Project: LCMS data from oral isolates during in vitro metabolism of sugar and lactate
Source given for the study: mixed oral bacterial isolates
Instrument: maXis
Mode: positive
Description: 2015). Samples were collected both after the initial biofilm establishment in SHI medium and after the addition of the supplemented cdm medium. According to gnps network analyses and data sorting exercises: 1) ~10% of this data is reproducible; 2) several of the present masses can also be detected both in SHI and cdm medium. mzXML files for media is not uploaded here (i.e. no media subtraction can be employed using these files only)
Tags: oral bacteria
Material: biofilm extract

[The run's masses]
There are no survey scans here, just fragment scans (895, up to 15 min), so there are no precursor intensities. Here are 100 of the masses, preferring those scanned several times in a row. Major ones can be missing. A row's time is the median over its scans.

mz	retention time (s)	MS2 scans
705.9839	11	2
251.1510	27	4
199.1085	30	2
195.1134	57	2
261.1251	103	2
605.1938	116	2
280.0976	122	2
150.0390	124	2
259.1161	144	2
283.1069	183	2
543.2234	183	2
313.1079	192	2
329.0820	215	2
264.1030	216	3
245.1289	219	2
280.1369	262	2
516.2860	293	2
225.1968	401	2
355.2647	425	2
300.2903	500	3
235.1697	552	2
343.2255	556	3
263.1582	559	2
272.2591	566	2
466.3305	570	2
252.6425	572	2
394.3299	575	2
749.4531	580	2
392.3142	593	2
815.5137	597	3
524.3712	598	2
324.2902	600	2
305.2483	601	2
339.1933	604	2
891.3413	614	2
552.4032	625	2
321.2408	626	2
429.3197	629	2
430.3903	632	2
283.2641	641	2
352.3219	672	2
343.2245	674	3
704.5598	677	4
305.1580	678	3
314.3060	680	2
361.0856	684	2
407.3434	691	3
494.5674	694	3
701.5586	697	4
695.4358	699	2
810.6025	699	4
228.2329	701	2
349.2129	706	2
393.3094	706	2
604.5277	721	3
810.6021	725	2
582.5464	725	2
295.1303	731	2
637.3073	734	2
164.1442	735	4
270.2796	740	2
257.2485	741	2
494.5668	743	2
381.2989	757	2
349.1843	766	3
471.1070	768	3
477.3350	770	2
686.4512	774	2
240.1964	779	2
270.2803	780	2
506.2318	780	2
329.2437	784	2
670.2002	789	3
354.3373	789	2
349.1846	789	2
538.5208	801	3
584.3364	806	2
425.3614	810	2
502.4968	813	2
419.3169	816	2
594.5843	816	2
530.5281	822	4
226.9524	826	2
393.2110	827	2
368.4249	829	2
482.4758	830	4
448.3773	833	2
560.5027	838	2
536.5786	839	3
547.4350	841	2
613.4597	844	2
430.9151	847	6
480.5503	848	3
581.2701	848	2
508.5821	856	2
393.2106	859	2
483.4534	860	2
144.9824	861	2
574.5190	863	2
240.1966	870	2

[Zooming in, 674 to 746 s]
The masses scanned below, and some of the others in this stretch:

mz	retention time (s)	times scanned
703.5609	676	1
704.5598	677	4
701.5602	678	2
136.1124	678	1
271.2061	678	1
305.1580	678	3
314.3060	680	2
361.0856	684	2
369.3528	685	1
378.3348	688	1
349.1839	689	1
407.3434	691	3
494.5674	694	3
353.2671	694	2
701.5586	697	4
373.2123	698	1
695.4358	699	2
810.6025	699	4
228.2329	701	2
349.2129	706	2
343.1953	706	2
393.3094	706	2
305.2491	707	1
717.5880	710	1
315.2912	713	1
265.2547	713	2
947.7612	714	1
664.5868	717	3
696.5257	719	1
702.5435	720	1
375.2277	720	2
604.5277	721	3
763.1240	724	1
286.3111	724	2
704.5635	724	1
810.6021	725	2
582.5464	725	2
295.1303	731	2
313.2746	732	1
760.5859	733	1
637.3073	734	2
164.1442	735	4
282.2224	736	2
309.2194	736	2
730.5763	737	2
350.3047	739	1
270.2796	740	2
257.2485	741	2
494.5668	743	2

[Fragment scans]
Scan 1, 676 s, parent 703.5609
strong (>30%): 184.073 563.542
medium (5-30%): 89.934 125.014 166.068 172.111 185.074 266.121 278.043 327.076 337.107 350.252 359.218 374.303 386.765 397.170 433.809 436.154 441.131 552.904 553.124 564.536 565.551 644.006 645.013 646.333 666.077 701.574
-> Best ion formula, uncertain: C39H78N2O6P+. What was isolated is the M+2 isotope of that ion. (p = 0.53)

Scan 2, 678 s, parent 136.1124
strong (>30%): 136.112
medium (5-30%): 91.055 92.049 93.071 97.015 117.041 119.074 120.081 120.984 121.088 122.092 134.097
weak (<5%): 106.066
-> Ion formula C9H14N+; adduct and structure open. (p = 0.99).
Peak assignments: 91.055: C7H7+ (C2H7N lost); 92.049: C6H6N+ (C3H8 lost); 93.071: C7H9+ (C2H5N lost); 106.066: C7H8N+ (C2H6 lost); 120.081: C8H10N+ (CH4 lost); 136.112: C9H14N+ (precursor)

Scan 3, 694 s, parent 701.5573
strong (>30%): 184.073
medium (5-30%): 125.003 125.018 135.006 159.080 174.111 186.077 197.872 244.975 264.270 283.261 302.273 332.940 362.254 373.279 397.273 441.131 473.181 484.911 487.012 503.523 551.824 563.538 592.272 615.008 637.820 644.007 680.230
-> Likely the lipid SM 34:2;O2 (C39H77N2O6P, [M+H]+). (p = 0.75).
Peak assignments: 159.080: C11H11O+; 174.111: C8H16NO3+; 264.270: C18H34N+; 283.261: C18H35O2+

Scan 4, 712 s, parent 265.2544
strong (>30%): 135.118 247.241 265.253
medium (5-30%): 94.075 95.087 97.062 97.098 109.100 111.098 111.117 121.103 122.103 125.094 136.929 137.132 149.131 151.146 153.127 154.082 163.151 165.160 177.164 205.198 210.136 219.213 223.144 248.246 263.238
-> Ion formula C18H33O+; adduct and structure open. (p = 0.99).
Peak assignments: 95.087: C7H11+; 109.100: C8H13+; 111.117: C8H15+; 121.103: C9H13+; 125.094: C8H13O+; 135.118: C10H15+; 137.132: C10H17+; 149.131: C11H17+; 153.127: C10H17O+; 177.164: C13H21+ (C5H12O lost); 247.241: C18H31+ (H2O lost); 265.253: C18H33O+ (precursor)

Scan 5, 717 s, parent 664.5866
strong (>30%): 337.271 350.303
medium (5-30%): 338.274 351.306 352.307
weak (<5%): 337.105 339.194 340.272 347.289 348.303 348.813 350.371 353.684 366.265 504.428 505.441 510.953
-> Tentatively the lipid Cer 39:0;O4 (C39H79NO5, [M+Na]+). (p = 0.50)

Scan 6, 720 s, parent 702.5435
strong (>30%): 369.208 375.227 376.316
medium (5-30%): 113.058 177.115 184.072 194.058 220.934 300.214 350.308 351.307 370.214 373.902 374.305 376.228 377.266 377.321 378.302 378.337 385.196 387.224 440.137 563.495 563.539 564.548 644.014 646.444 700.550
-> Best ion formula, uncertain: C39H77NO7P+.
Peak assignments: 113.058: C6H9O2+; 184.072: C5H15NO4P+; 300.214: C16H30NO4+; 350.308: C22H40NO2+; 351.307: C26H39+; 374.305: C24H40NO2+; 377.266: C23H37O4+; 378.302: C23H40NO3+; 378.337: C24H44NO2+; 563.539: C37H71O3+

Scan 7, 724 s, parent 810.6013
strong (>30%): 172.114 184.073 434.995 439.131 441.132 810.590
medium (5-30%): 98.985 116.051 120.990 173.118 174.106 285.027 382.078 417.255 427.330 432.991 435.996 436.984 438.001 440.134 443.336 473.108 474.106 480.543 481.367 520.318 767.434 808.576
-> Tentatively the lipid PC 38:4 (C46H84NO8P, [M+H]+).

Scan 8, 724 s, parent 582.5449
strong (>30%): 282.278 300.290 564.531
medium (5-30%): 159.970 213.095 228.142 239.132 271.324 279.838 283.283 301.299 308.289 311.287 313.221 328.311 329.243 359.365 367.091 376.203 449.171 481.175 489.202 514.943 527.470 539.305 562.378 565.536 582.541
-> Likely the lipid Cer 36:1;O3 (C36H71NO4, [M+H]+). (p = 0.75).
Peak assignments: 282.278: C18H36NO+; 300.290: C18H38NO2+; 564.531: C36H70NO3+ (H2O lost); 582.541: C36H72NO4+ (precursor)

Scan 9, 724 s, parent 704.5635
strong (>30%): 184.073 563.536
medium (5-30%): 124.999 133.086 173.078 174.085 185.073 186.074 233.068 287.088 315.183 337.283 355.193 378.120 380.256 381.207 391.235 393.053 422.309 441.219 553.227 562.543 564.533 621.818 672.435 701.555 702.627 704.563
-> ether phosphatidylcholine; PC O-31:1; C39H78NO7P; [M+H]+.
Peak assignments: 124.999: C2H6O4P+; 337.283: C18H42O3P+; 563.536: C37H71O3+; 564.533: C36H70NO3+; 704.563: C39H79NO7P+ (precursor)

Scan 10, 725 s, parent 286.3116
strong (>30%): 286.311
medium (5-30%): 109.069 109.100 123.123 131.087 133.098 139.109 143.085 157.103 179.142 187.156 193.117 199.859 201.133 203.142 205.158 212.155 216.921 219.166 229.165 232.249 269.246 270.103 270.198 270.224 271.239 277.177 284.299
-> Best ion formula, uncertain: C18H40NO+. A better scan would help confirm this.

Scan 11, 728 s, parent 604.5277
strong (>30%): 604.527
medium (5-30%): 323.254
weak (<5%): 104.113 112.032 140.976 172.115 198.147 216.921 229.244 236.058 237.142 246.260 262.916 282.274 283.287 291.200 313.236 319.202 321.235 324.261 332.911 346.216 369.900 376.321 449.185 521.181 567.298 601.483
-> Comes out with scan 8, and together they fit one molecule, C36H71NO4, as [M+H]+ there and [M+Na]+ here. The ion is then C36H71NNaO4+.

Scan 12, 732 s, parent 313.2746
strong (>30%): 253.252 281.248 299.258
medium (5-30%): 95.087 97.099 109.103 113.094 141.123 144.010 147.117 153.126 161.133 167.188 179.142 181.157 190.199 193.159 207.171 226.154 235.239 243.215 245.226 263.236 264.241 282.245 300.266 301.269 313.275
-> C19H37O3+; most likely C19H36O3 as [M+H]+. No structure assigned. (p = 0.88).
Ranked candidates for C19H36O3 [M+H]+: Methyl 10-oxooctadecanoate, CCCCCCCCC(=O)CCCCCCCCC(=O)OC: 0.44; other: 0.56
Peak assignments: 95.087: C7H11+; 113.094: C7H13O+; 147.117: C11H15+; 153.126: C10H17O+; 161.133: C12H17+; 181.157: C12H21O+; 235.239: C17H31+ (C2H6O3 lost); 245.226: C18H29+; 253.252: C17H33O+ (C2H4O2 lost); 263.236: C18H31O+; 281.248: C18H33O2+ (CH4O lost); 299.258: C18H35O3+ (CH2 lost); 313.275: C19H37O3+ (precursor)

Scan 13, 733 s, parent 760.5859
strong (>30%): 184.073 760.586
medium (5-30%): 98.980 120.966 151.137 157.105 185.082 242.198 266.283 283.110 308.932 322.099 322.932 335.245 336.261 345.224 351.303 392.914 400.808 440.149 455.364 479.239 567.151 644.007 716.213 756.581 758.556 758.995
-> PC 34:1, C42H82NO8P, [M+H]+; phosphatidylcholine by its class-specific fragments.
Peak assignments: 185.082: C9H13O4+; 266.283: C18H36N+; 336.261: C17H39NO3P+; 455.364: C27H52O3P+; 760.586: C42H83NO8P+ (precursor)

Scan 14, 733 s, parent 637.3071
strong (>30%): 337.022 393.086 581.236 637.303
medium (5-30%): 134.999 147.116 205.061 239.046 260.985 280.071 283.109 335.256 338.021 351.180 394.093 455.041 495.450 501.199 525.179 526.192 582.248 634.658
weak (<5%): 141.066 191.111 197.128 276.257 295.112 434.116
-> Best ion formula, uncertain: C33H51O8P2+. (p = 0.58).
Ranked candidates for C33H50O8P2 [M+H]+: CC(C)(C)c1ccc(OP2(=O)OCC3(CO2)COP(=O)(Oc2ccc(C(C)(C)C)cc2C(C)(C)C)OC3)c(C(C)(C)C)c1: 0.47; other: 0.53
Peak assignments: 141.066: C4H14O3P+; 147.116: C11H15+; 197.128: C8H22O3P+; 205.061: C8H14O4P+; 260.985: C12H7O3P2+; 335.256: C21H35O3+; 393.086: C15H23O8P2+; 525.179: C25H35O8P2+; 581.236: C29H43O8P2+ (C4H8 lost); 637.303: C33H51O8P2+ (precursor)

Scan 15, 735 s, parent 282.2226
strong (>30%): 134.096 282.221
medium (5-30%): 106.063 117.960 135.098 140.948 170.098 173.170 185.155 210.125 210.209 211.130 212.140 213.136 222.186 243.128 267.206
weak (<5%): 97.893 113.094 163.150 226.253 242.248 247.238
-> [M+H]+ of C20H27N, probably DBDPA, CC(C)(C)c1ccc(Nc2ccc(C(C)(C)C)cc2)cc1. (p = 0.72).
Ranked candidates for C20H27N [M+H]+: DBDPA, CC(C)(C)c1ccc(Nc2ccc(C(C)(C)C)cc2)cc1: 0.72; N-phenyl-4-(2,4,4-trimethylpentan-2-yl)aniline, CC(C)(C)CC(C)(C)c1ccc(Nc2ccccc2)cc1: 0.04; other: 0.24
Peak assignments: 106.063: C7H8N+; 134.096: C9H12N+; 163.150: C12H19+; 210.125: C15H16N+ (C5H12 lost); 212.140: C15H18N+ (C5H10 lost); 282.221: C20H28N+ (precursor)

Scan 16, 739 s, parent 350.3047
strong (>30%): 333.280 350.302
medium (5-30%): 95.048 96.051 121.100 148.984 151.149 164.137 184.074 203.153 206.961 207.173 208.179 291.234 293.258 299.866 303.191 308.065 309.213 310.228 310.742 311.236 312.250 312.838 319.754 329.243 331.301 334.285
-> Best ion formula, uncertain: C22H40NO2+.

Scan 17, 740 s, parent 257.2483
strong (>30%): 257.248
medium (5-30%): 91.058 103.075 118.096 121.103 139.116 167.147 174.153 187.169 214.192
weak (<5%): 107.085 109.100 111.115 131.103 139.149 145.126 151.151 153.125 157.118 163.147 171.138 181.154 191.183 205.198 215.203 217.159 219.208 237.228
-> Ion formula C16H33O2+; adduct and structure open.

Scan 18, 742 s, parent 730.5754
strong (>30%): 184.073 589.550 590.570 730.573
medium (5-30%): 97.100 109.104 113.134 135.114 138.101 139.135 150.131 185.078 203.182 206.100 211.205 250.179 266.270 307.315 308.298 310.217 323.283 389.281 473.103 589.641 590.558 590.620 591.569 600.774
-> Best ion formula, uncertain: C41H81NO7P+. (p = 0.75).
Peak assignments: 97.100: C7H13+; 211.205: C14H27O+; 250.179: C15H24NO2+; 589.550: C39H73O3+; 590.558: C35H77NO3P+; 590.620: C40H80NO+; 591.569: C39H75O3+; 730.573: C41H81NO7P+ (precursor)

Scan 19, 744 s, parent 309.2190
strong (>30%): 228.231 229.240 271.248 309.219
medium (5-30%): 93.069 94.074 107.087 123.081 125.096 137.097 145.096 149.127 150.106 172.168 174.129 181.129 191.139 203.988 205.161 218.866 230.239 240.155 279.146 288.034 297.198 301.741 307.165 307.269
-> Ion formula C20H30NaO+; adduct and structure open. This ion alone may not settle the call. Some main peaks are unassigned, so the spectrum may be mixed.

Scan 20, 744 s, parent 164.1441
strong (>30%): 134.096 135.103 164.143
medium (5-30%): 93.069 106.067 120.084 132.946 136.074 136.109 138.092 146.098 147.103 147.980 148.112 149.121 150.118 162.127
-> C11H18N+; most likely C11H17N as [M+H]+. No structure assigned. (p = 0.99).
Peak assignments: 93.069: C7H9+ (C4H9N lost); 134.096: C9H12N+ (C2H6 lost); 148.112: C10H14N+ (CH4 lost); 164.143: C11H18N+ (precursor)

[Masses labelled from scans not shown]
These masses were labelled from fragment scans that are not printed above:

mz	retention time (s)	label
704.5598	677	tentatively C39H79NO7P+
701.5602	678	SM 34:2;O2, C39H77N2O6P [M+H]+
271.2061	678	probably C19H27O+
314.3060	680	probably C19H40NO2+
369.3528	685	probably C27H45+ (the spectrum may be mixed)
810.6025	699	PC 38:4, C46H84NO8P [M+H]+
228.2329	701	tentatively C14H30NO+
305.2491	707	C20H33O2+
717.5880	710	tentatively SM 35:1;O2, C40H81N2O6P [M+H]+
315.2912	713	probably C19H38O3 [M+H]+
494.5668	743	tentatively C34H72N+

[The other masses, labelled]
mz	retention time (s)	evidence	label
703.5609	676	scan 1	perhaps an isotope peak of C39H78N2O6P+
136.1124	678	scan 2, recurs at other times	C9H14N+ (perhaps background, or a peak's tail)
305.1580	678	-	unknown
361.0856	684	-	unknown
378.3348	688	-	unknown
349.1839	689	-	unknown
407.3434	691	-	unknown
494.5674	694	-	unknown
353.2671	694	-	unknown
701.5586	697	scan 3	likely SM 34:2;O2, C39H77N2O6P [M+H]+
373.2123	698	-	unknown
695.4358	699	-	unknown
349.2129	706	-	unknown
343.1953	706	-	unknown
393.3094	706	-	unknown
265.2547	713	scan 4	C18H33O+
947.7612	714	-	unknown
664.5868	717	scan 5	tentatively Cer 39:0;O4, C39H79NO5 [M+Na]+
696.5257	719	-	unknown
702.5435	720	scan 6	tentatively C39H77NO7P+
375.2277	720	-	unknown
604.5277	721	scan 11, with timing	probably [M+Na]+ of the molecule that gives 582.5464 (likely Cer 36:1;O3)
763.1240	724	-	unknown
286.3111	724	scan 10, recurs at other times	tentatively C18H40NO+ (perhaps background, or a peak's tail)
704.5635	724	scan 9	PC O-31:1, C39H78NO7P [M+H]+
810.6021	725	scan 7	tentatively PC 38:4, C46H84NO8P [M+H]+
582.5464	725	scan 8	likely Cer 36:1;O3, C36H71NO4 [M+H]+
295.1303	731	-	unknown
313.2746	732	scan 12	probably C19H36O3 [M+H]+
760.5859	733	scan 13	PC 34:1, C42H82NO8P [M+H]+
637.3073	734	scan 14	tentatively C33H51O8P2+
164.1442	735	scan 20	probably C11H17N [M+H]+
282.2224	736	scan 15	likely DBDPA, C20H27N [M+H]+, usually a lab contaminant
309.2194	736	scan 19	probably C20H30NaO+ (the spectrum may be mixed)
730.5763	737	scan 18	tentatively C41H81NO7P+
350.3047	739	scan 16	tentatively C22H40NO2+
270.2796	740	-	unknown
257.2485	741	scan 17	probably C16H33O2+

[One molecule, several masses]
- At 725 s, 2 masses probably come from one molecule, likely Cer 36:1;O3 (C36H71NO4): 582.5464 [M+H]+ and 604.5277 [M+Na]+.